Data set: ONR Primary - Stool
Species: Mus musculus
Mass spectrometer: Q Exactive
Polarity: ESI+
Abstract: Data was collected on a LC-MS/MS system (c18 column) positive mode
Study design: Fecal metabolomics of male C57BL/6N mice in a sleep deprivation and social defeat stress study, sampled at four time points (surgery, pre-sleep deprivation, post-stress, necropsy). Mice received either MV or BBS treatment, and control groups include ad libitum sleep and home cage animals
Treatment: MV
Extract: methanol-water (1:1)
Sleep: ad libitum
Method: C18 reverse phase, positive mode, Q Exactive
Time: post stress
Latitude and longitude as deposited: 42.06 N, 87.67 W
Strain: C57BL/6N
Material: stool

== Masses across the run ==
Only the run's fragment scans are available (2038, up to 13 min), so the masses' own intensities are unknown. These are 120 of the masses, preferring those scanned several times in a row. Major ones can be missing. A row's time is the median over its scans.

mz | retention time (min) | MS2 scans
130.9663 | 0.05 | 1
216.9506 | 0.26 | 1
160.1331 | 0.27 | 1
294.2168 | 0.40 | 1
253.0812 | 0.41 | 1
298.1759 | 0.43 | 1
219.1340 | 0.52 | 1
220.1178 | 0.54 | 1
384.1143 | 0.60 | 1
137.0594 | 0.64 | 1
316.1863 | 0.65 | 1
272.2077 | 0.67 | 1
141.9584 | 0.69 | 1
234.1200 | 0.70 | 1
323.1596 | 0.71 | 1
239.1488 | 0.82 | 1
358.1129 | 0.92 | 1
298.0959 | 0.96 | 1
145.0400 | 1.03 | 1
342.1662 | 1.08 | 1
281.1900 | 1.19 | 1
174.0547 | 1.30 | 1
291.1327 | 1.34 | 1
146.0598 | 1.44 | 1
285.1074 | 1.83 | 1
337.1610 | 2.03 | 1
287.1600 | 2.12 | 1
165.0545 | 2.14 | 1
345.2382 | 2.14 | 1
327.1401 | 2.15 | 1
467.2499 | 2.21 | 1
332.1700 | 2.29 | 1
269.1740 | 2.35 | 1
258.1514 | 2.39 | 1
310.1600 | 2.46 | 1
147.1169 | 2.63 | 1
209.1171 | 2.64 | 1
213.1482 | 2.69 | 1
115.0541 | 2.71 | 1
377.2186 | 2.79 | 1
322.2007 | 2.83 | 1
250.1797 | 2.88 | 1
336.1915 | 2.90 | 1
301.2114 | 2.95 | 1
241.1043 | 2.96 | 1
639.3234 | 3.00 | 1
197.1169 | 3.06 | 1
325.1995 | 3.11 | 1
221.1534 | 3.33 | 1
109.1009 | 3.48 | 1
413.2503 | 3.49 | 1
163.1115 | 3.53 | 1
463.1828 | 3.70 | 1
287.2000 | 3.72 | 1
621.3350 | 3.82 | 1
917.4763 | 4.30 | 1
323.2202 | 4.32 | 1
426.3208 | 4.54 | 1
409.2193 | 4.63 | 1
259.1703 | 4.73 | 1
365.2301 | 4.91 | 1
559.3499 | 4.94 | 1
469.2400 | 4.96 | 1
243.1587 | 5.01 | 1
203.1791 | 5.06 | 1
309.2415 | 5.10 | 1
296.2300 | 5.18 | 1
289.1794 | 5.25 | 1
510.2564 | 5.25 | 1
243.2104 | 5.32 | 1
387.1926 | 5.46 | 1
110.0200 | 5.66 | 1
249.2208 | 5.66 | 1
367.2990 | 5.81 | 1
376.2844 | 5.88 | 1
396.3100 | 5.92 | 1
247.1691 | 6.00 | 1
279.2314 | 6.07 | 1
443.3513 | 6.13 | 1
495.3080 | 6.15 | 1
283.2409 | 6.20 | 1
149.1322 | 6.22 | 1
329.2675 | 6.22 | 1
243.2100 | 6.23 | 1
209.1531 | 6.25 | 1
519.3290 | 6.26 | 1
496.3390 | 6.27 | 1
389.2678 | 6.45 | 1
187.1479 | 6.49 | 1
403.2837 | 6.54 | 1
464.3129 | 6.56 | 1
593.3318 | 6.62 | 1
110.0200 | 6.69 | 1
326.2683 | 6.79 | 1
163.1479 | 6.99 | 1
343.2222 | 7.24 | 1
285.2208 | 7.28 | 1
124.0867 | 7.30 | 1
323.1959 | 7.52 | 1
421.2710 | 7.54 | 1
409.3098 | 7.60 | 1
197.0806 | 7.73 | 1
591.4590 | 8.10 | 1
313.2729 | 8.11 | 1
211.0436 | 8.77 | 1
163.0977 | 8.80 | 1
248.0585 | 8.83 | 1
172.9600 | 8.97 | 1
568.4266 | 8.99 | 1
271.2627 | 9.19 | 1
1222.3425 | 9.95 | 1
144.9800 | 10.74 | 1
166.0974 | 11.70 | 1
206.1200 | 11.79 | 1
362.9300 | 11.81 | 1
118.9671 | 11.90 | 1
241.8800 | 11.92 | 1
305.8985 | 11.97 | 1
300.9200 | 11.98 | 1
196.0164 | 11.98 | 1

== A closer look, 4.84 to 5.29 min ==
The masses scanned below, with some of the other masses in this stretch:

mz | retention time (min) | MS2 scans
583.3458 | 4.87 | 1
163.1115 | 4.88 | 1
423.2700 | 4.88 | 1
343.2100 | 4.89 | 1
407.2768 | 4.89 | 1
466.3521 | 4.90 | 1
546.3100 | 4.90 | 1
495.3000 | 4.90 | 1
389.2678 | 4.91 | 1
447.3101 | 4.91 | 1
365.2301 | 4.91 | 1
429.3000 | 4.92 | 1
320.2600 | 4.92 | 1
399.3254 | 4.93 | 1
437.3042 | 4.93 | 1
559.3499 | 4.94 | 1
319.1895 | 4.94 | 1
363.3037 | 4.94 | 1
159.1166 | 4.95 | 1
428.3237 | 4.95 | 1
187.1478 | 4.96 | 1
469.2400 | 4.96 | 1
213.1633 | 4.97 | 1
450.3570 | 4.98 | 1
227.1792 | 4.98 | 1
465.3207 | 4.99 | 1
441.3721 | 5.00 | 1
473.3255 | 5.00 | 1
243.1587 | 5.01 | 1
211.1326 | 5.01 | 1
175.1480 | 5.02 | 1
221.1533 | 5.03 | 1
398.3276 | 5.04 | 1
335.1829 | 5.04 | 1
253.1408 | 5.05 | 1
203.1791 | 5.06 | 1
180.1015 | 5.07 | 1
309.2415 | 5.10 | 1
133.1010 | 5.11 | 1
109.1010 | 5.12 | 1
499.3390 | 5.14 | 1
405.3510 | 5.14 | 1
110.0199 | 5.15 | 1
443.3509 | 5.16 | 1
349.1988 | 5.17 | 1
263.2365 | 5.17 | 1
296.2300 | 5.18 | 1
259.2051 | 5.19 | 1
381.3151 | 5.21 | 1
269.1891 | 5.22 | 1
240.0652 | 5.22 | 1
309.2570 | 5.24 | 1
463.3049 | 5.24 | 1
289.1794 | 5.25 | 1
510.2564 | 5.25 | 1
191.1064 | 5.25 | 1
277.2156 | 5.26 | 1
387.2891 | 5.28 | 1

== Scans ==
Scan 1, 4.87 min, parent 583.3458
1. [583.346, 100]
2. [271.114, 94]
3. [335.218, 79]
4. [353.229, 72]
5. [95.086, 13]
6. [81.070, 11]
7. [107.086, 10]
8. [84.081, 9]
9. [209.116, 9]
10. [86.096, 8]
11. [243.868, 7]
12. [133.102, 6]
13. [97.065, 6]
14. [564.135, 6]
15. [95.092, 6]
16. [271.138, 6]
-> By mass alone: 107.086 C8H11+, 95.086 C7H11+, 86.096 C5H12N+, 84.081 C5H10N+, 81.070 C6H9+. Formula: undetermined. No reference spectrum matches.

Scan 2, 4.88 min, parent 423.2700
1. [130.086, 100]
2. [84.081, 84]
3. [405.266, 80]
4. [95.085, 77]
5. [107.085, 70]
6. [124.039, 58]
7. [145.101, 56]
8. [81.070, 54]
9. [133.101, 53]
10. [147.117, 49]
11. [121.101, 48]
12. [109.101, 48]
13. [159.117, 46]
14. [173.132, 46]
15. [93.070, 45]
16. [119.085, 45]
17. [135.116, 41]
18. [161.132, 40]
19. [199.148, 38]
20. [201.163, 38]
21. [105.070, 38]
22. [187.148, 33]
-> By mass alone: 130.086 C6H12NO2+, 124.039 C6H6NO2+, 107.085 C8H11+, 95.085 C7H11+, 84.081 C5H10N+. Often a marker: 84.081 (lysine or pipecolate immonium); isomers are possible. Formula: undetermined. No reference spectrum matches.

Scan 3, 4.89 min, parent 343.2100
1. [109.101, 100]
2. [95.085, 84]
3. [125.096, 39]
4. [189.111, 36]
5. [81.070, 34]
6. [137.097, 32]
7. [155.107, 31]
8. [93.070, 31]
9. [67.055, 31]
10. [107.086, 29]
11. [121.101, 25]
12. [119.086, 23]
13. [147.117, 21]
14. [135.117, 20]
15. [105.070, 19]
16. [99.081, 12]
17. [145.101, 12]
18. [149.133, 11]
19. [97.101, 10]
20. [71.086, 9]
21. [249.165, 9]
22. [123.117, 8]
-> Fragment formulas: 189.111 C9H17O4+, 125.096 C8H13O+, 109.101 C8H13+, 95.085 C7H11+. C18H31O6+; most likely C18H30O6 as [M+H]+. No structure assigned. Estimated probability 0.84.

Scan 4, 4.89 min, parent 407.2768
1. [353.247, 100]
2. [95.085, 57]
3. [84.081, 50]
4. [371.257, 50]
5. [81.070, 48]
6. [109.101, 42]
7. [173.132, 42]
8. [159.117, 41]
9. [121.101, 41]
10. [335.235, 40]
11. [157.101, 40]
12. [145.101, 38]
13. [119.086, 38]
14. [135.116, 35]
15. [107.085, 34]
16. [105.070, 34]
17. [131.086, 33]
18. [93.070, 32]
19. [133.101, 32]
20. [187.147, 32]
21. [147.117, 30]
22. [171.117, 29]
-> By mass alone: 173.132 C13H17+, 109.101 C8H13+, 95.085 C7H11+, 84.081 C5H10N+, 81.070 C6H9+. Often a marker: 84.081 (lysine or pipecolate immonium); isomers are possible. Formula: undetermined. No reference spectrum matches.

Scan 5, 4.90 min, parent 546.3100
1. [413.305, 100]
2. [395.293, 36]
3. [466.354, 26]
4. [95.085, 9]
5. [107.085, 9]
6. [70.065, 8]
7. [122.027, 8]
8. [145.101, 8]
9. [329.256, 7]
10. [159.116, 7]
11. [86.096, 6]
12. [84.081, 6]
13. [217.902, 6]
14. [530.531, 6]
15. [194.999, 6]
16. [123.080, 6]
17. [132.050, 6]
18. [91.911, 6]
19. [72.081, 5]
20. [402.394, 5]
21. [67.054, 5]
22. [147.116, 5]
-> Losses from the precursor: SO3 to 466.354. Ion formula C27H48NO8S+; adduct and structure open.

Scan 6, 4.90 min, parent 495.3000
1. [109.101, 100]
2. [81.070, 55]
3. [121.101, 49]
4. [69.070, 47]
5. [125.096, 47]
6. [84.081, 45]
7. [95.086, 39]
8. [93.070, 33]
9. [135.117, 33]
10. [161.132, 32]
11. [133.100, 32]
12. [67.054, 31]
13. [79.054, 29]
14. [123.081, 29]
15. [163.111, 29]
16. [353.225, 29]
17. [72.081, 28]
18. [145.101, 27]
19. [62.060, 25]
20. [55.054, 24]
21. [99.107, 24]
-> By mass alone: 125.096 C8H13O+, 121.101 C9H13+, 109.101 C8H13+, 81.070 C6H9+, 69.070 C5H9+. Ranked ion formulas (unconfirmed): C33H39N2O2+ 0.46. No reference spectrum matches.

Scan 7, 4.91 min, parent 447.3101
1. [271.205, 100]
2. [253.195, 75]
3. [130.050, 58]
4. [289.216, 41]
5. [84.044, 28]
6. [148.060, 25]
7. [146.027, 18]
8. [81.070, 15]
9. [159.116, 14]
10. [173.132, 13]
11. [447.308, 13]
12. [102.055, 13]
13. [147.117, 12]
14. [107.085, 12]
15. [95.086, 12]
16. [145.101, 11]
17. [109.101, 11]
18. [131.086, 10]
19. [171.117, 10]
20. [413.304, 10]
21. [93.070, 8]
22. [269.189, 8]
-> C27H43O5+; most likely C27H42O5 as [M+H]+. No structure assigned. Estimated probability 0.86.

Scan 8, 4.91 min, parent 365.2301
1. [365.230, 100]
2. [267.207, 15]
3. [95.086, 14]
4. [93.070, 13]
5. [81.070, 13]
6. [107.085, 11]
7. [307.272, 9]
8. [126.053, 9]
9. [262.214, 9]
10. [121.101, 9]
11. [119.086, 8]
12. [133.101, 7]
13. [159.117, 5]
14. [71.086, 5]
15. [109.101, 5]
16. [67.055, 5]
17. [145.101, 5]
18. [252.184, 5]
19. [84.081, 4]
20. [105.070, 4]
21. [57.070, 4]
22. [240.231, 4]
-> By mass alone: 121.101 C9H13+, 107.085 C8H11+, 95.086 C7H11+, 93.070 C7H9+, 81.070 C6H9+. Formula: undetermined. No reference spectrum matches.

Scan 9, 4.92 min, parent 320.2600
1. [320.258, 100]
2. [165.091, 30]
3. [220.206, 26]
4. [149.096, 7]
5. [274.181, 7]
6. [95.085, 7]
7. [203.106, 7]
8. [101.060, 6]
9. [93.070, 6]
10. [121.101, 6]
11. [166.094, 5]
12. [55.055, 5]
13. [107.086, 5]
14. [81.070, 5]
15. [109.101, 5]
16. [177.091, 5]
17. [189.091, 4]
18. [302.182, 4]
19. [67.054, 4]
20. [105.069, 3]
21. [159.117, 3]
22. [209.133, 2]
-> By mass alone: 149.096 C10H13O+, 121.101 C9H13+, 101.060 C5H9O2+, 95.085 C7H11+, 93.070 C7H9+. Formula: undetermined. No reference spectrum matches.

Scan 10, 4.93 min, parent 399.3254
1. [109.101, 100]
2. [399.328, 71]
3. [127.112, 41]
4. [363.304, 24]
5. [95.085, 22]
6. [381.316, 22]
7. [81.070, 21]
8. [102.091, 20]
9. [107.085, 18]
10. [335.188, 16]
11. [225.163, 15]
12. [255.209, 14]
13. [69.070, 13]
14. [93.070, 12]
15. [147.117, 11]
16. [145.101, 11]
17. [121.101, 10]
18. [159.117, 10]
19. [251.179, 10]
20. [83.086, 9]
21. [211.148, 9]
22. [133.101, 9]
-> Losses from the precursor: 2 H2O to 363.304. By mass alone: 127.112 C8H15O+, 109.101 C8H13+, 102.091 C5H12NO+, 95.085 C7H11+, 81.070 C6H9+. Formula: undetermined. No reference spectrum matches.

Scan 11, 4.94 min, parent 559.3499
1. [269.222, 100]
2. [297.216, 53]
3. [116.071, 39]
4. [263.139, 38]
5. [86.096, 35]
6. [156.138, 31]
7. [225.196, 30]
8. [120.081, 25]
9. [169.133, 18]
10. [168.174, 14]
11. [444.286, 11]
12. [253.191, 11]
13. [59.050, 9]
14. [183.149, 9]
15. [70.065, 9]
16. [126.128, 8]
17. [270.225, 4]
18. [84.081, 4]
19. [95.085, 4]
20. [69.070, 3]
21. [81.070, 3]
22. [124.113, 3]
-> Tentative composition C28H52N2O7P+. This ion alone may not settle the call. Estimated probability 0.56.

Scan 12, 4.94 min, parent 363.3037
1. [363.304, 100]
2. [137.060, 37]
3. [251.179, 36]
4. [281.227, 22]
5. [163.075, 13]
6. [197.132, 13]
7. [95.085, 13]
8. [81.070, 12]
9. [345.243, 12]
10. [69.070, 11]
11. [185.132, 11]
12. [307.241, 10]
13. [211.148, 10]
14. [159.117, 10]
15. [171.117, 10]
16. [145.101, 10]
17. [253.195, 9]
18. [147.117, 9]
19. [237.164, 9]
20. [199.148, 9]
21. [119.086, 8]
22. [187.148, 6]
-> Losses from the precursor: C4H8 to 307.241. By mass alone: 159.117 C12H15+, 137.060 C8H9O2+, 95.085 C7H11+, 81.070 C6H9+, 69.070 C5H9+. Formula: undetermined. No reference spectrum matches.

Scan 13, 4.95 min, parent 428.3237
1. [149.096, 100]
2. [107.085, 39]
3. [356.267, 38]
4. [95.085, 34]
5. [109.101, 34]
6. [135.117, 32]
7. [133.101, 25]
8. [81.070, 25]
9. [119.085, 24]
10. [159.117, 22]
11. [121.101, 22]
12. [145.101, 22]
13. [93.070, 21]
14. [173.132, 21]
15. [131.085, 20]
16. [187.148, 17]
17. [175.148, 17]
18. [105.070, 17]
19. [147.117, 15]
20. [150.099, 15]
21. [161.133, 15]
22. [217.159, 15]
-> Tentative composition C28H43O3+. The selected precursor is its M+1 isotope peak. Estimated probability 0.87.

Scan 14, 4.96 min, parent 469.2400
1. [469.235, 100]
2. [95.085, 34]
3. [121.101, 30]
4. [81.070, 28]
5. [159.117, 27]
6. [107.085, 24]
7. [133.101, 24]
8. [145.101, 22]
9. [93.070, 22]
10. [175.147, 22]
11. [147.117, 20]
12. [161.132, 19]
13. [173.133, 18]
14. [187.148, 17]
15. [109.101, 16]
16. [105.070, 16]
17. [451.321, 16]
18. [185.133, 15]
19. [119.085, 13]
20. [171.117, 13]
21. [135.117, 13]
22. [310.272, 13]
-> By mass alone: 159.117 C12H15+, 121.101 C9H13+, 107.085 C8H11+, 95.085 C7H11+, 81.070 C6H9+. Ranked ion formulas (unconfirmed): C22H38NaO9+ 0.28. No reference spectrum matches.

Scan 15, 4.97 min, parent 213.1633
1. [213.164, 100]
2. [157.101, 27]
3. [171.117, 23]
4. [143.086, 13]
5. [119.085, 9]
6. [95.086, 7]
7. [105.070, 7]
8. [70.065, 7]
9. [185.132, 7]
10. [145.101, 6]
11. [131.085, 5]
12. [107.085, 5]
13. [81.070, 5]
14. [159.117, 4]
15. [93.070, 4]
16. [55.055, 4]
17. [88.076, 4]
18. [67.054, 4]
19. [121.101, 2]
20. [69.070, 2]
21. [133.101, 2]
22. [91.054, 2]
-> Losses from the precursor: C2H4 to 185.132, C3H6 to 171.117, C4H8 to 157.101, C5H8 to 145.101. By mass alone: 171.117 C13H15+, 157.101 C12H13+, 143.086 C11H11+, 119.085 C9H11+, 95.086 C7H11+. Formula: undetermined. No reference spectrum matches.

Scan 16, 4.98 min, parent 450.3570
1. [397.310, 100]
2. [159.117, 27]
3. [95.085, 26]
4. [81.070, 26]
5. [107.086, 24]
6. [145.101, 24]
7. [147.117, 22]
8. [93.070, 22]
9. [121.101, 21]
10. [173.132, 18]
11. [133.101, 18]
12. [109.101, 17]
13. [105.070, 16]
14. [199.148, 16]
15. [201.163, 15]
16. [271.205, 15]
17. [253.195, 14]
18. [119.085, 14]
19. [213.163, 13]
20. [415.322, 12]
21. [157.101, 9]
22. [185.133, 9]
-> C27H48NO4+; most likely C27H44O4 as [M+NH4]+. No structure assigned. Estimated probability 0.85. Likely class: Steroids and steroid derivatives.
Candidates for C27H44O4 [M+NH4]+, with the chance of each:
  3beta,7alpha-Dihydroxy-5-cholestenoate, CC(CCCC(C)C1CCC2C3C(O)C=C4CC(O)CCC4(C)C3CCC12C)C(=O)O 0.17
  CC(CCCC(C)C1CCC2C3=CCC4CC(O)CCC4(C)C3CC(O)C21C)C(=O)O (in silico) 0.03
  other 0.80

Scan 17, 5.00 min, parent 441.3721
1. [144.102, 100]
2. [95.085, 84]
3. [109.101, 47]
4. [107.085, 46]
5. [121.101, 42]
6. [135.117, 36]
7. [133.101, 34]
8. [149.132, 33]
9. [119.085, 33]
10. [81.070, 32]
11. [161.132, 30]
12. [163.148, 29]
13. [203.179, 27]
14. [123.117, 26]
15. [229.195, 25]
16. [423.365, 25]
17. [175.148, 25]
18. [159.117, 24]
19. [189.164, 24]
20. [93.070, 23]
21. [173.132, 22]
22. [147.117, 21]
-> Ion formula C30H49O2+; adduct and structure open. Estimated probability 1.00.

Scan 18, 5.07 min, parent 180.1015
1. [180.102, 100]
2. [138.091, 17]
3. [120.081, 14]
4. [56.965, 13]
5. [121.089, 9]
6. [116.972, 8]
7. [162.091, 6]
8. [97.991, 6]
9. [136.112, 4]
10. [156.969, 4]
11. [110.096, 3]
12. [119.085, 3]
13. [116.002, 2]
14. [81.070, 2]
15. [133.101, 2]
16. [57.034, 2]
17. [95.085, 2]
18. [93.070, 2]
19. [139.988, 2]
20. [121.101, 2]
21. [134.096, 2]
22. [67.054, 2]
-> Peaks explained: 138.091 C8H12NO+, 120.081 C8H10N+. Ion formula C10H14NO2+; adduct and structure open. Estimated probability 0.99.

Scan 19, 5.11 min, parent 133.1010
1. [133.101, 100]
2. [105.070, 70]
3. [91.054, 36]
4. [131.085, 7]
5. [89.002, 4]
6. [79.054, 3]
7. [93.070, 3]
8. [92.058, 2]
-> Ion formula C10H13+; adduct and structure open. Estimated probability 1.00.

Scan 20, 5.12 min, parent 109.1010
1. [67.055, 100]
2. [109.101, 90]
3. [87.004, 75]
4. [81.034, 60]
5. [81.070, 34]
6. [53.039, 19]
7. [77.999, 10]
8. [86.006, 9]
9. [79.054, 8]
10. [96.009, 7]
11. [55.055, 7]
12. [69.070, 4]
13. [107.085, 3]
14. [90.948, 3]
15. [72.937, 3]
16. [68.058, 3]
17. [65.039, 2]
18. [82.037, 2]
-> Fragments: 81.070 C6H9+, 67.055 C5H7+. Ion formula C8H13+; adduct and structure open. Estimated probability 1.00.

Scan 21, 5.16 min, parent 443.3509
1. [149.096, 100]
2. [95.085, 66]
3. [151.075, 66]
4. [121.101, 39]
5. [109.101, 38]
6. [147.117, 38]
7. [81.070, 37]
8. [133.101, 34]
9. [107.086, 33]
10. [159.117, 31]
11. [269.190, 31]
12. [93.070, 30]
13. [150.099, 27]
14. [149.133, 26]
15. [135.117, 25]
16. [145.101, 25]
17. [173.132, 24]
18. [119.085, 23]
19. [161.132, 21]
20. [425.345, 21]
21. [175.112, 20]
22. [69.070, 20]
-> Assigned ions: 151.075 C9H11O2+, 149.096 C10H13O+, 121.101 C9H13+, 95.085 C7H11+. C29H47O3+; most likely C29H46O3 as [M+H]+. No structure assigned. Estimated probability 0.88.

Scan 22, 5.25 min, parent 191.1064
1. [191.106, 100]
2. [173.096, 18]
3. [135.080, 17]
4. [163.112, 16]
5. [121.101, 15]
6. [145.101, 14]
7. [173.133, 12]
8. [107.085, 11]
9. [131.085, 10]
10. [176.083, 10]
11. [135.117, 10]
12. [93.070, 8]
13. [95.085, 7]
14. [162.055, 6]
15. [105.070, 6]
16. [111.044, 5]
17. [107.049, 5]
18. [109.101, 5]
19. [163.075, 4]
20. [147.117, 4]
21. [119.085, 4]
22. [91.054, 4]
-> Fragment formulas: 173.096 C12H13O+, 163.112 C11H15O+, 145.101 C11H13+, 135.080 C9H11O+, 121.101 C9H13+, 107.085 C8H11+. Ion formula C12H15O2+; adduct and structure open. Estimated probability 1.00.

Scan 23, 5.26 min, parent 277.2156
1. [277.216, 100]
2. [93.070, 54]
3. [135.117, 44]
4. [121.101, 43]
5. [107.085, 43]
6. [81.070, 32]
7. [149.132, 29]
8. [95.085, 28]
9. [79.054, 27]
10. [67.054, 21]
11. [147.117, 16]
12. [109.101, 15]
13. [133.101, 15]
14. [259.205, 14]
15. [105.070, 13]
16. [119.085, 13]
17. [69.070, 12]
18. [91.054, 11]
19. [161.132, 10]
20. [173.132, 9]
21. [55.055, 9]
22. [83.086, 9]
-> Ion formula C18H29O2+; adduct and structure open. Estimated probability 1.00.

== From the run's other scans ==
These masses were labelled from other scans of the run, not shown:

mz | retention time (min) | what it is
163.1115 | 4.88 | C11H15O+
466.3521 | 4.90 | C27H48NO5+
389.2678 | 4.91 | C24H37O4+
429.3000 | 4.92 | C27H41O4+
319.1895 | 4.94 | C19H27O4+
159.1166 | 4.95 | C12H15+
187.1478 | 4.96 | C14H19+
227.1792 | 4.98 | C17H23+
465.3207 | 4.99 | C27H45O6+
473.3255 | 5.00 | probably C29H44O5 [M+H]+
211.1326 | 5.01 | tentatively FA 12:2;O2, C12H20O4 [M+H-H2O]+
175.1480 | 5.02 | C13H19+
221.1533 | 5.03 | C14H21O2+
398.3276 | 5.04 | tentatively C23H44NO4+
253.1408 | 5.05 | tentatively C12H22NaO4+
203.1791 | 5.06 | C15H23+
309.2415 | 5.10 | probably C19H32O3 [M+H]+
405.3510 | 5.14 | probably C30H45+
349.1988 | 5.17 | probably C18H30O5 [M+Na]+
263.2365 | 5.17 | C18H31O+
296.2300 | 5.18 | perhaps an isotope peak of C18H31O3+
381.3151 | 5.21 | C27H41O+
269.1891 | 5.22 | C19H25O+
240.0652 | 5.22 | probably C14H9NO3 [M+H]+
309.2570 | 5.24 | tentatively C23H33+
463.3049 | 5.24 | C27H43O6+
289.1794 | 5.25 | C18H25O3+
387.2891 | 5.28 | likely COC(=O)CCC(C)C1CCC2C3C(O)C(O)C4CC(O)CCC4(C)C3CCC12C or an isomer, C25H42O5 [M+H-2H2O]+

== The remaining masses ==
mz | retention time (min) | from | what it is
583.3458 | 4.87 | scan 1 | unknown
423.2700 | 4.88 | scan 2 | unknown
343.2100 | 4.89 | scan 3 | probably C18H30O6 [M+H]+
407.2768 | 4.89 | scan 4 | unknown
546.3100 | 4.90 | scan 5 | probably C27H48NO8S+
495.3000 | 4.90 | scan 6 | unknown
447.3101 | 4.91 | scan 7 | probably C27H42O5 [M+H]+
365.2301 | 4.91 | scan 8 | unknown
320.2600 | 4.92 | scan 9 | unknown
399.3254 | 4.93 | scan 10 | unknown
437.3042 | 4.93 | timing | probably [M+H-2H2O]+ of the molecule that gives 473.3255 (C29H44O5)
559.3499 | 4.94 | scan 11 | tentatively C28H52N2O7P+
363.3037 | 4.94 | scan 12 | unknown
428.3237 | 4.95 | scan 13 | perhaps an isotope peak of C28H43O3+
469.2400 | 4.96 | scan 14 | unknown
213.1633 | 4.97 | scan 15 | unknown
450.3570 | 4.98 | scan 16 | probably C27H44O4 [M+NH4]+
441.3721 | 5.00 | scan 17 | C30H49O2+
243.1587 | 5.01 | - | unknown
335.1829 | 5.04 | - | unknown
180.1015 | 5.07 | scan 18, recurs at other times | C10H14NO2+ (perhaps background, or a peak's tail)
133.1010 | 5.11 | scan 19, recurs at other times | C10H13+ (perhaps background, or a peak's tail)
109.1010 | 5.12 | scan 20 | C8H13+
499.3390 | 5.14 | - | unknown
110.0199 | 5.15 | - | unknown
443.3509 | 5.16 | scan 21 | probably C29H46O3 [M+H]+
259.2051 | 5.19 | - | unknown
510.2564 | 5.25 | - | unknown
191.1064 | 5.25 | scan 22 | C12H15O2+
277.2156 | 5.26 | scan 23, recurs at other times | C18H29O2+ (perhaps background, or a peak's tail)

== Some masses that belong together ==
- At 5.00 min, 2 masses probably come from one molecule, C29H44O5: 473.3255 [M+H]+ and 437.3042 [M+H-2H2O]+.